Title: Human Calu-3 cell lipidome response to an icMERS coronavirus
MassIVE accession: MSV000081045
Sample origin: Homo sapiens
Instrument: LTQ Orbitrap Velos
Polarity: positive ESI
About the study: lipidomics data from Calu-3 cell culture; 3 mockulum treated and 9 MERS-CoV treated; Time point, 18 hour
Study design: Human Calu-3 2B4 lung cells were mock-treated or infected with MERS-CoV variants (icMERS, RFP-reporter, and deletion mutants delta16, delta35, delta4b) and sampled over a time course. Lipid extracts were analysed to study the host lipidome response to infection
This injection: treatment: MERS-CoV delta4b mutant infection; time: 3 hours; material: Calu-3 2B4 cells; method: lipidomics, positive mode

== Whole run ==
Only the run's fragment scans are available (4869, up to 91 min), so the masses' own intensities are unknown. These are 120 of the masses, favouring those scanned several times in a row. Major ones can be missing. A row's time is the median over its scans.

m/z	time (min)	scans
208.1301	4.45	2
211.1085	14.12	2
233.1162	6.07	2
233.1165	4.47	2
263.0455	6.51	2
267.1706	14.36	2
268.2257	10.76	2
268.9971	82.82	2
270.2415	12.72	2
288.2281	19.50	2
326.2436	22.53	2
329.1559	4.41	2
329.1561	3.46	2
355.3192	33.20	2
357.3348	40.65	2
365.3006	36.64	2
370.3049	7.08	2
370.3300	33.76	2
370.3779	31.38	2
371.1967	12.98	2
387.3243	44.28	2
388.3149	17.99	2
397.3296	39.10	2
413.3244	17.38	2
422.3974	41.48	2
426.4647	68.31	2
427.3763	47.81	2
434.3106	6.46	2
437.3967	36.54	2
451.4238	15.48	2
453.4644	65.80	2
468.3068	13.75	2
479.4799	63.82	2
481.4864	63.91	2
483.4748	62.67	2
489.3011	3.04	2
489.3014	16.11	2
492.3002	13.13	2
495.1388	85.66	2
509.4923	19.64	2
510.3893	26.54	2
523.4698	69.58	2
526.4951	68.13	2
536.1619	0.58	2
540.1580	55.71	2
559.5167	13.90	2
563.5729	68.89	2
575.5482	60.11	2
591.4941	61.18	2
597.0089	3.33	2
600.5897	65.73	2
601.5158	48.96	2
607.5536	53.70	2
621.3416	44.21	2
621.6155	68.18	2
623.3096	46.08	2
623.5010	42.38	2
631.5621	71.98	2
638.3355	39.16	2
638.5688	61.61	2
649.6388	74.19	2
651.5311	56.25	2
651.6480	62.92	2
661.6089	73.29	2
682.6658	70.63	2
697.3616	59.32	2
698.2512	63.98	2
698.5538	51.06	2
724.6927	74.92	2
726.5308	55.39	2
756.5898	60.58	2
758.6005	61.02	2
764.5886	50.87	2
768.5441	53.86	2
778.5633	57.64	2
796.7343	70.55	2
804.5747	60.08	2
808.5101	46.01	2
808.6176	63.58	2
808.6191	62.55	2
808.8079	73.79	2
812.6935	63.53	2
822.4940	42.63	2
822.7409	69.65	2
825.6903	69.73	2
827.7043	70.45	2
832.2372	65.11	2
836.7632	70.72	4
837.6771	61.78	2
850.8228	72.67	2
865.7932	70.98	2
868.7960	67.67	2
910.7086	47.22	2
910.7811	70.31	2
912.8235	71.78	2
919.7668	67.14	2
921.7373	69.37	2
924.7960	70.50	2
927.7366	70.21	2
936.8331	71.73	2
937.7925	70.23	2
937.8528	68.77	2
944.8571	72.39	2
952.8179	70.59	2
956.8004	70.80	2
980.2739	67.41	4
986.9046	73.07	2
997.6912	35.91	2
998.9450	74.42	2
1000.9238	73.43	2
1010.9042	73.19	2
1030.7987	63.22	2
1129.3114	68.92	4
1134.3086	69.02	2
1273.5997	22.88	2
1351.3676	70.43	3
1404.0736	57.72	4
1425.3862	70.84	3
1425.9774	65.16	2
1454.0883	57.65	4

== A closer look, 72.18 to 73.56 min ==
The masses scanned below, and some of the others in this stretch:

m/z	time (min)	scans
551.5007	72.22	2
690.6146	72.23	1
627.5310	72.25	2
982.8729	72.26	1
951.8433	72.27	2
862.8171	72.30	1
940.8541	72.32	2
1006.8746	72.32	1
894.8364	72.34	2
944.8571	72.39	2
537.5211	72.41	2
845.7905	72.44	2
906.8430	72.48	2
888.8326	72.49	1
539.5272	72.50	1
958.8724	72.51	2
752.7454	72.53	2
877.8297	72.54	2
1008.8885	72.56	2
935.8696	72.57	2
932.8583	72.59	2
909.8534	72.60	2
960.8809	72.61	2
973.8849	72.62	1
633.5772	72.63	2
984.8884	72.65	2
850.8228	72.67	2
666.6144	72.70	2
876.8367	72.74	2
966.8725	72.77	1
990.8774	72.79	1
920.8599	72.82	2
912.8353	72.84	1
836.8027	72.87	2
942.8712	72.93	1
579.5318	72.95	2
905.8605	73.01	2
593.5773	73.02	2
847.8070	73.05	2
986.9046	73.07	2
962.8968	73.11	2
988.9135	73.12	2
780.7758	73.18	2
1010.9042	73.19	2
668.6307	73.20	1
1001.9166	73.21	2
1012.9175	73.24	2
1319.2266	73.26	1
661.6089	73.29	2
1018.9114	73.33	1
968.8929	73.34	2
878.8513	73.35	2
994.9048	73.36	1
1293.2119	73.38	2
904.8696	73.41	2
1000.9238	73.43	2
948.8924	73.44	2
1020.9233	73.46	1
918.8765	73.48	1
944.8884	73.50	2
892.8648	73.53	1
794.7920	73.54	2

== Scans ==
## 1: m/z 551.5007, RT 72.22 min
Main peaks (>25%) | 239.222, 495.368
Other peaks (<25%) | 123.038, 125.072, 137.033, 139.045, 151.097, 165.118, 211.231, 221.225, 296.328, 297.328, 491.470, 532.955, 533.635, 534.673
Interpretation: Composition C35H67O4+; not identified further. A better scan would help confirm this.

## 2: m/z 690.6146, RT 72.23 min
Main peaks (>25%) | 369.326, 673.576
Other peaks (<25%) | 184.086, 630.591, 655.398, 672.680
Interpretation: Tentative composition C47H80NO2+. A better scan would help confirm this. Much of the strong signal is not assigned to this ion.

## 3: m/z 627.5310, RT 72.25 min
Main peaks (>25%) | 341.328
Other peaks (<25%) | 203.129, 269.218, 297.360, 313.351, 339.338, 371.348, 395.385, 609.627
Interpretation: Composition C39H72NaO4+; not identified further. This ion alone may not settle the call. Much of the strong signal is not assigned to this ion.

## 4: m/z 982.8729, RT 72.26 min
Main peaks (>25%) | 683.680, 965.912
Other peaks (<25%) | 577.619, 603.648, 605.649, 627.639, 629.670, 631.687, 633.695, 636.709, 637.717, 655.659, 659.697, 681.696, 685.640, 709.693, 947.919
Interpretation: Tentative composition C63H116NO6+. A better scan would help confirm this. Much of the strong signal is not assigned to this ion.

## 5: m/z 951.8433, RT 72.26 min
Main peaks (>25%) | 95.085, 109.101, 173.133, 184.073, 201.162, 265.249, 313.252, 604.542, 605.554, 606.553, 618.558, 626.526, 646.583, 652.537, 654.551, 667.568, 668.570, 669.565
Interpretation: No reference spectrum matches. Formula: undetermined. Low-mass fragments fit 109.101 C8H13+, 95.085 C7H11+.

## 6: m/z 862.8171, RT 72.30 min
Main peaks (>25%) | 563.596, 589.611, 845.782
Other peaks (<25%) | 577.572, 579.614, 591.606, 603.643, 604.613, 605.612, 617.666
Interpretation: Tentative composition C55H108NO5+. A better scan would help confirm this.

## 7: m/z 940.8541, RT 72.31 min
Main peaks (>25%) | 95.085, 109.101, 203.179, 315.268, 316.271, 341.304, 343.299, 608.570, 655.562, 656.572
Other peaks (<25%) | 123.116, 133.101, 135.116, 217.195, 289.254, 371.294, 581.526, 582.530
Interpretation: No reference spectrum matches. Formula: undetermined. Low-mass fragments fit 135.116 C10H15+, 133.101 C10H13+, 123.116 C9H15+, 109.101 C8H13+, 95.085 C7H11+.

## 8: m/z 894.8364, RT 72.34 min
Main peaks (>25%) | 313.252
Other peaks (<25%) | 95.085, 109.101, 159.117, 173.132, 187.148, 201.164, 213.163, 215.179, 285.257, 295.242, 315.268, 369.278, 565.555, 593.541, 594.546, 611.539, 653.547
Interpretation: Tentative composition C56H110NO6+.

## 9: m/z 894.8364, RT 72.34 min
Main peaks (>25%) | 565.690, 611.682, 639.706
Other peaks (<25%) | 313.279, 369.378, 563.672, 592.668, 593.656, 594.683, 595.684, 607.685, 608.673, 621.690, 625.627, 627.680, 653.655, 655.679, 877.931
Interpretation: Tentative composition C56H110NO6+. The selected precursor is its M+2 isotope peak.

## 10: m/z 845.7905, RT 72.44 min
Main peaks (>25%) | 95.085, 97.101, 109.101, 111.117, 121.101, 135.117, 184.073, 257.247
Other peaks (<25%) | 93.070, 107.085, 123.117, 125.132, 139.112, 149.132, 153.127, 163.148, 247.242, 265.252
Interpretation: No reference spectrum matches. Formula: undetermined. Low-mass fragments fit 163.148 C12H19+, 153.127 C10H17O+, 149.132 C11H17+, 139.112 C9H15O+, 135.117 C10H15+, 125.132 C9H17+, 123.117 C9H15+, 121.101 C9H13+, 111.117 C8H15+, 109.101 C8H13+, 107.085 C8H11+, 97.101 C7H13+, 95.085 C7H11+, 93.070 C7H9+.

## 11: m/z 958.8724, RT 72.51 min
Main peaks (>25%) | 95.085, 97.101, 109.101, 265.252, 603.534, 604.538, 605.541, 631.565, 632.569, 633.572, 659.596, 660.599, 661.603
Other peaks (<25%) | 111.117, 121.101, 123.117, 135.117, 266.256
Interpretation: Tentative composition C61H116NO6+. Estimated probability 0.88. Class: Glycerolipids. A better scan would help confirm this.
Peak formulas, by exact mass: 95.085: C7H11+; 97.101: C7H13+; 109.101: C8H13+; 111.117: C8H15+; 121.101: C9H13+; 123.117: C9H15+; 135.117: C10H15+; 265.252: C18H33O+; 603.534: C39H71O4+; 631.565: C41H75O4+; 659.596: C43H79O4+; 661.603: C42H79NO4+•

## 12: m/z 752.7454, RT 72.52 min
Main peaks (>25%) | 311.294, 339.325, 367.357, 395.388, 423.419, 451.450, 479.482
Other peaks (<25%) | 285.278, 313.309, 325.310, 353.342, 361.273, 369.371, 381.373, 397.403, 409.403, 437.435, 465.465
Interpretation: Likely formula C48H94O4 ([M+NH4]+, ion C48H98NO4+). Estimated probability 0.70.
Peak formulas, by exact mass: 285.278: C18H37O2+; 311.294: C20H39O2+; 313.309: C20H41O2+; 325.310: C21H41O2+; 339.325: C22H43O2+; 353.342: C23H45O2+; 367.357: C24H47O2+; 369.371: C24H49O2+; 381.373: C25H49O2+; 395.388: C26H51O2+; 397.403: C26H53O2+; 409.403: C27H53O2+; 423.419: C28H55O2+; 437.435: C29H57O2+; 451.450: C30H59O2+; 465.465: C31H61O2+; 479.482: C32H63O2+

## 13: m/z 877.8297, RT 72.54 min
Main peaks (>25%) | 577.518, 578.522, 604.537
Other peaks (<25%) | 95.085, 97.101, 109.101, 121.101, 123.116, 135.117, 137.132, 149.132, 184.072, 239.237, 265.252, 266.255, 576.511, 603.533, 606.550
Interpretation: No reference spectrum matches. Formula: undetermined. Low-mass fragments fit 135.117 C10H15+, 123.116 C9H15+, 121.101 C9H13+, 109.101 C8H13+, 97.101 C7H13+, 95.085 C7H11+.

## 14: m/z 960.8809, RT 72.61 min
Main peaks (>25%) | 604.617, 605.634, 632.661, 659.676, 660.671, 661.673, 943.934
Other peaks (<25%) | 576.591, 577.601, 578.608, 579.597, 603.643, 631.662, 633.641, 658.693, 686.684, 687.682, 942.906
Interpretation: Tentative composition C61H116NO6+. The selected precursor is its M+2 isotope peak.

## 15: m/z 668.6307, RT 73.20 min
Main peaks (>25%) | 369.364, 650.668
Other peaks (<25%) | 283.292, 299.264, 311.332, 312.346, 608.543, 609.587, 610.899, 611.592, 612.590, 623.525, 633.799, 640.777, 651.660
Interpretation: Tentative composition C45H82NO2+. Much of the strong signal is not assigned to this ion.

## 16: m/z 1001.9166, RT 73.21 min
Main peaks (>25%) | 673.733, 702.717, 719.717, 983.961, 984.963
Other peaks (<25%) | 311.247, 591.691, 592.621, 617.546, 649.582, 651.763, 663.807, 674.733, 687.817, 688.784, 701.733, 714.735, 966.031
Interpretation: Tentative composition C63H121N2O6+. This ion alone may not settle the call.

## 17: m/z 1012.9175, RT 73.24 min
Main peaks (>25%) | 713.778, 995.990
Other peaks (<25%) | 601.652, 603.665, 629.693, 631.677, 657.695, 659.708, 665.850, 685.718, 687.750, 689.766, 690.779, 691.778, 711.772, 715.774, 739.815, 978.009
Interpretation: Composition C65H122NO6+; not identified further. A better scan would help confirm this.

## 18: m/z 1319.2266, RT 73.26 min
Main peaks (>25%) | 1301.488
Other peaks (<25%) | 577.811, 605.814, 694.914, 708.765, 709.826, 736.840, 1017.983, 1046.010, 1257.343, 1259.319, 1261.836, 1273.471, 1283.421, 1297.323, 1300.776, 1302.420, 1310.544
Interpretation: Tentative composition C90H160NO4+. This ion alone may not settle the call.

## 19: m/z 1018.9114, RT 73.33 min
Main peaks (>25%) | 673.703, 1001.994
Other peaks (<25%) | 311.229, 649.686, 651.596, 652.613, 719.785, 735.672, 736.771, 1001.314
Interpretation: Tentative composition C67H120NO5+. A better scan would help confirm this.

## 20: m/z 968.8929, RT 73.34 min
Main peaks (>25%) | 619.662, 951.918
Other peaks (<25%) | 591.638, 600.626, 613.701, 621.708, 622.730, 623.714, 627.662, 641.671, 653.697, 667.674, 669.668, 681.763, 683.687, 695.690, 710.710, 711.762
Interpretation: Tentative composition C63H118NO5+. A better scan would help confirm this.

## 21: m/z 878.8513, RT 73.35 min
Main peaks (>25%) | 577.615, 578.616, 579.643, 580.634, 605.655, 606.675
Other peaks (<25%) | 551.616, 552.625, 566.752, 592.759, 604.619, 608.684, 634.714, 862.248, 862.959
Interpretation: Tentative composition C56H112NO5+. A better scan would help confirm this.

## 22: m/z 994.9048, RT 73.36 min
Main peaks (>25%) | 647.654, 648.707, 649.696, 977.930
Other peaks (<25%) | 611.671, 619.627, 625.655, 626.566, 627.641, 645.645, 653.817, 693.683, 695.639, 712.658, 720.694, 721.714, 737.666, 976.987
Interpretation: Tentative composition C65H118NO5+. The selected precursor is its M+2 isotope peak.

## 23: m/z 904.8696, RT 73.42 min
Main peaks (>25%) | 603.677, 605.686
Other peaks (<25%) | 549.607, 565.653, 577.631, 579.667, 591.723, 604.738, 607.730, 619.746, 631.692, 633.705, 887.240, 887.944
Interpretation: Tentative composition C58H114NO5+. A better scan would help confirm this.

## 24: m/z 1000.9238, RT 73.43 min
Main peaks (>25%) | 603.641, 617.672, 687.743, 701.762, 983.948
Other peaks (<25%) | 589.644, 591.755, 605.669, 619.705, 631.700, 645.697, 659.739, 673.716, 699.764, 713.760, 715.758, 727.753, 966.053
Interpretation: Tentative composition C64H122NO6+.

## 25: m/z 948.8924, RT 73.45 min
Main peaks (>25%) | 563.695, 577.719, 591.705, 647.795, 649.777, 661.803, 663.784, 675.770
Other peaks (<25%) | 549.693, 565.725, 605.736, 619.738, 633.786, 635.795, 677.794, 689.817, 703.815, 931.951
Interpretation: Tentative composition C60H118NO6+.

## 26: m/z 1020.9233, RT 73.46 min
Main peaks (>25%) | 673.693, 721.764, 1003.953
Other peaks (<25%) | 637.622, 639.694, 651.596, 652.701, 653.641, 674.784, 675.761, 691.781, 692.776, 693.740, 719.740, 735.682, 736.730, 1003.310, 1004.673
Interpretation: Tentative composition C67H122NO5+. A better scan would help confirm this.

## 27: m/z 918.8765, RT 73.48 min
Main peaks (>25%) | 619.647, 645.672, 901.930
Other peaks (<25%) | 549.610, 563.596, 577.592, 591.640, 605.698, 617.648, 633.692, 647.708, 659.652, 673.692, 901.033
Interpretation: Tentative composition C59H116NO5+. A better scan would help confirm this.

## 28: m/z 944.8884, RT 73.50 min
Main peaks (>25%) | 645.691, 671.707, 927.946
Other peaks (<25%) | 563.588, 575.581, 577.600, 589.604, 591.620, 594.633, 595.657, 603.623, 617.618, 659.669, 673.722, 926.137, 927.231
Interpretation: Tentative composition C61H116NO5+.

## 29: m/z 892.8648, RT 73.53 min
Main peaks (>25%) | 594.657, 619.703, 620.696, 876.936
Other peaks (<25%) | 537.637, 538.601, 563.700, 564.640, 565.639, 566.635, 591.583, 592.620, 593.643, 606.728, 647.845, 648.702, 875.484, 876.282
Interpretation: Tentative composition C57H114NO5+.

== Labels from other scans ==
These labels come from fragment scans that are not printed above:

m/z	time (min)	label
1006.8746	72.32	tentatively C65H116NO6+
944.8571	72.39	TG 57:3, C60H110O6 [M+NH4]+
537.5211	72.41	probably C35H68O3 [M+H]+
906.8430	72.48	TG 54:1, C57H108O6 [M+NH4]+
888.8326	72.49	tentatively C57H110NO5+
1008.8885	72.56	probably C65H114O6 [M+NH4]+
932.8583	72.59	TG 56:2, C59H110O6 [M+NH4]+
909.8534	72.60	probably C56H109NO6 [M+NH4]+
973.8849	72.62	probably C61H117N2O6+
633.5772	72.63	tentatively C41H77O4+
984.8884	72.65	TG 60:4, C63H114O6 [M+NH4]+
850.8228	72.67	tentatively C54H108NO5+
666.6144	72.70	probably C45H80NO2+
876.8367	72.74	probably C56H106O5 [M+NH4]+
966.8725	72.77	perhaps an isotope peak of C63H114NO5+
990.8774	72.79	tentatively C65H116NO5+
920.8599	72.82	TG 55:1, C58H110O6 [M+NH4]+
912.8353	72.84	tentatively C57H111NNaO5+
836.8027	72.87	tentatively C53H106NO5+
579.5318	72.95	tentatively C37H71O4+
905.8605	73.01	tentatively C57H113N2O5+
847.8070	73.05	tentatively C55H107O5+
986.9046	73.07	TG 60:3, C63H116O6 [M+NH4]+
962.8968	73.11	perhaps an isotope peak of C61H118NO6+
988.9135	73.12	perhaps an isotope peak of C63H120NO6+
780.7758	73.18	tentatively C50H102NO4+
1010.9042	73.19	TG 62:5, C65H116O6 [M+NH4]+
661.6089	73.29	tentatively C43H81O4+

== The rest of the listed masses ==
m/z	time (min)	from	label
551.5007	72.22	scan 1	probably C35H67O4+
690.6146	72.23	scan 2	tentatively C47H80NO2+ (the spectrum may be mixed)
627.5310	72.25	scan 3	probably C39H72NaO4+ (the spectrum may be mixed)
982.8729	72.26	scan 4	tentatively C63H116NO6+ (the spectrum may be mixed)
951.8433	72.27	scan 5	unlabelled
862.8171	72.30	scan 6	tentatively C55H108NO5+
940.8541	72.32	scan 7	unlabelled
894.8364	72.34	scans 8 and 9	perhaps an isotope peak of C56H110NO6+
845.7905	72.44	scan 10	unlabelled
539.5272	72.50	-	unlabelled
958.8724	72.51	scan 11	tentatively C61H116NO6+
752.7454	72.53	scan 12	probably C48H94O4 [M+NH4]+
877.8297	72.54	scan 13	unlabelled
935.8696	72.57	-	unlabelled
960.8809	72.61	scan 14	perhaps an isotope peak of C61H116NO6+
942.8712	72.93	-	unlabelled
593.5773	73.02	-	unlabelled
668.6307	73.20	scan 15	tentatively C45H82NO2+ (the spectrum may be mixed)
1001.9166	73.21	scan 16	tentatively C63H121N2O6+
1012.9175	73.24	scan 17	probably C65H122NO6+
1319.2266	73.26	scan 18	tentatively C90H160NO4+
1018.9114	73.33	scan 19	tentatively C67H120NO5+
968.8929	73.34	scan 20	tentatively C63H118NO5+
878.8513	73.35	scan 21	tentatively C56H112NO5+
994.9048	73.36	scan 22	perhaps an isotope peak of C65H118NO5+
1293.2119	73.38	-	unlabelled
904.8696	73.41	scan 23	tentatively C58H114NO5+
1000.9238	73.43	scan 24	tentatively C64H122NO6+
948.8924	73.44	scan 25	tentatively C60H118NO6+
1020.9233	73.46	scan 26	tentatively C67H122NO5+
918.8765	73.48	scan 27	tentatively C59H116NO5+
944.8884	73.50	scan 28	perhaps an isotope peak of C61H116NO5+
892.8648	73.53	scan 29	tentatively C57H114NO5+
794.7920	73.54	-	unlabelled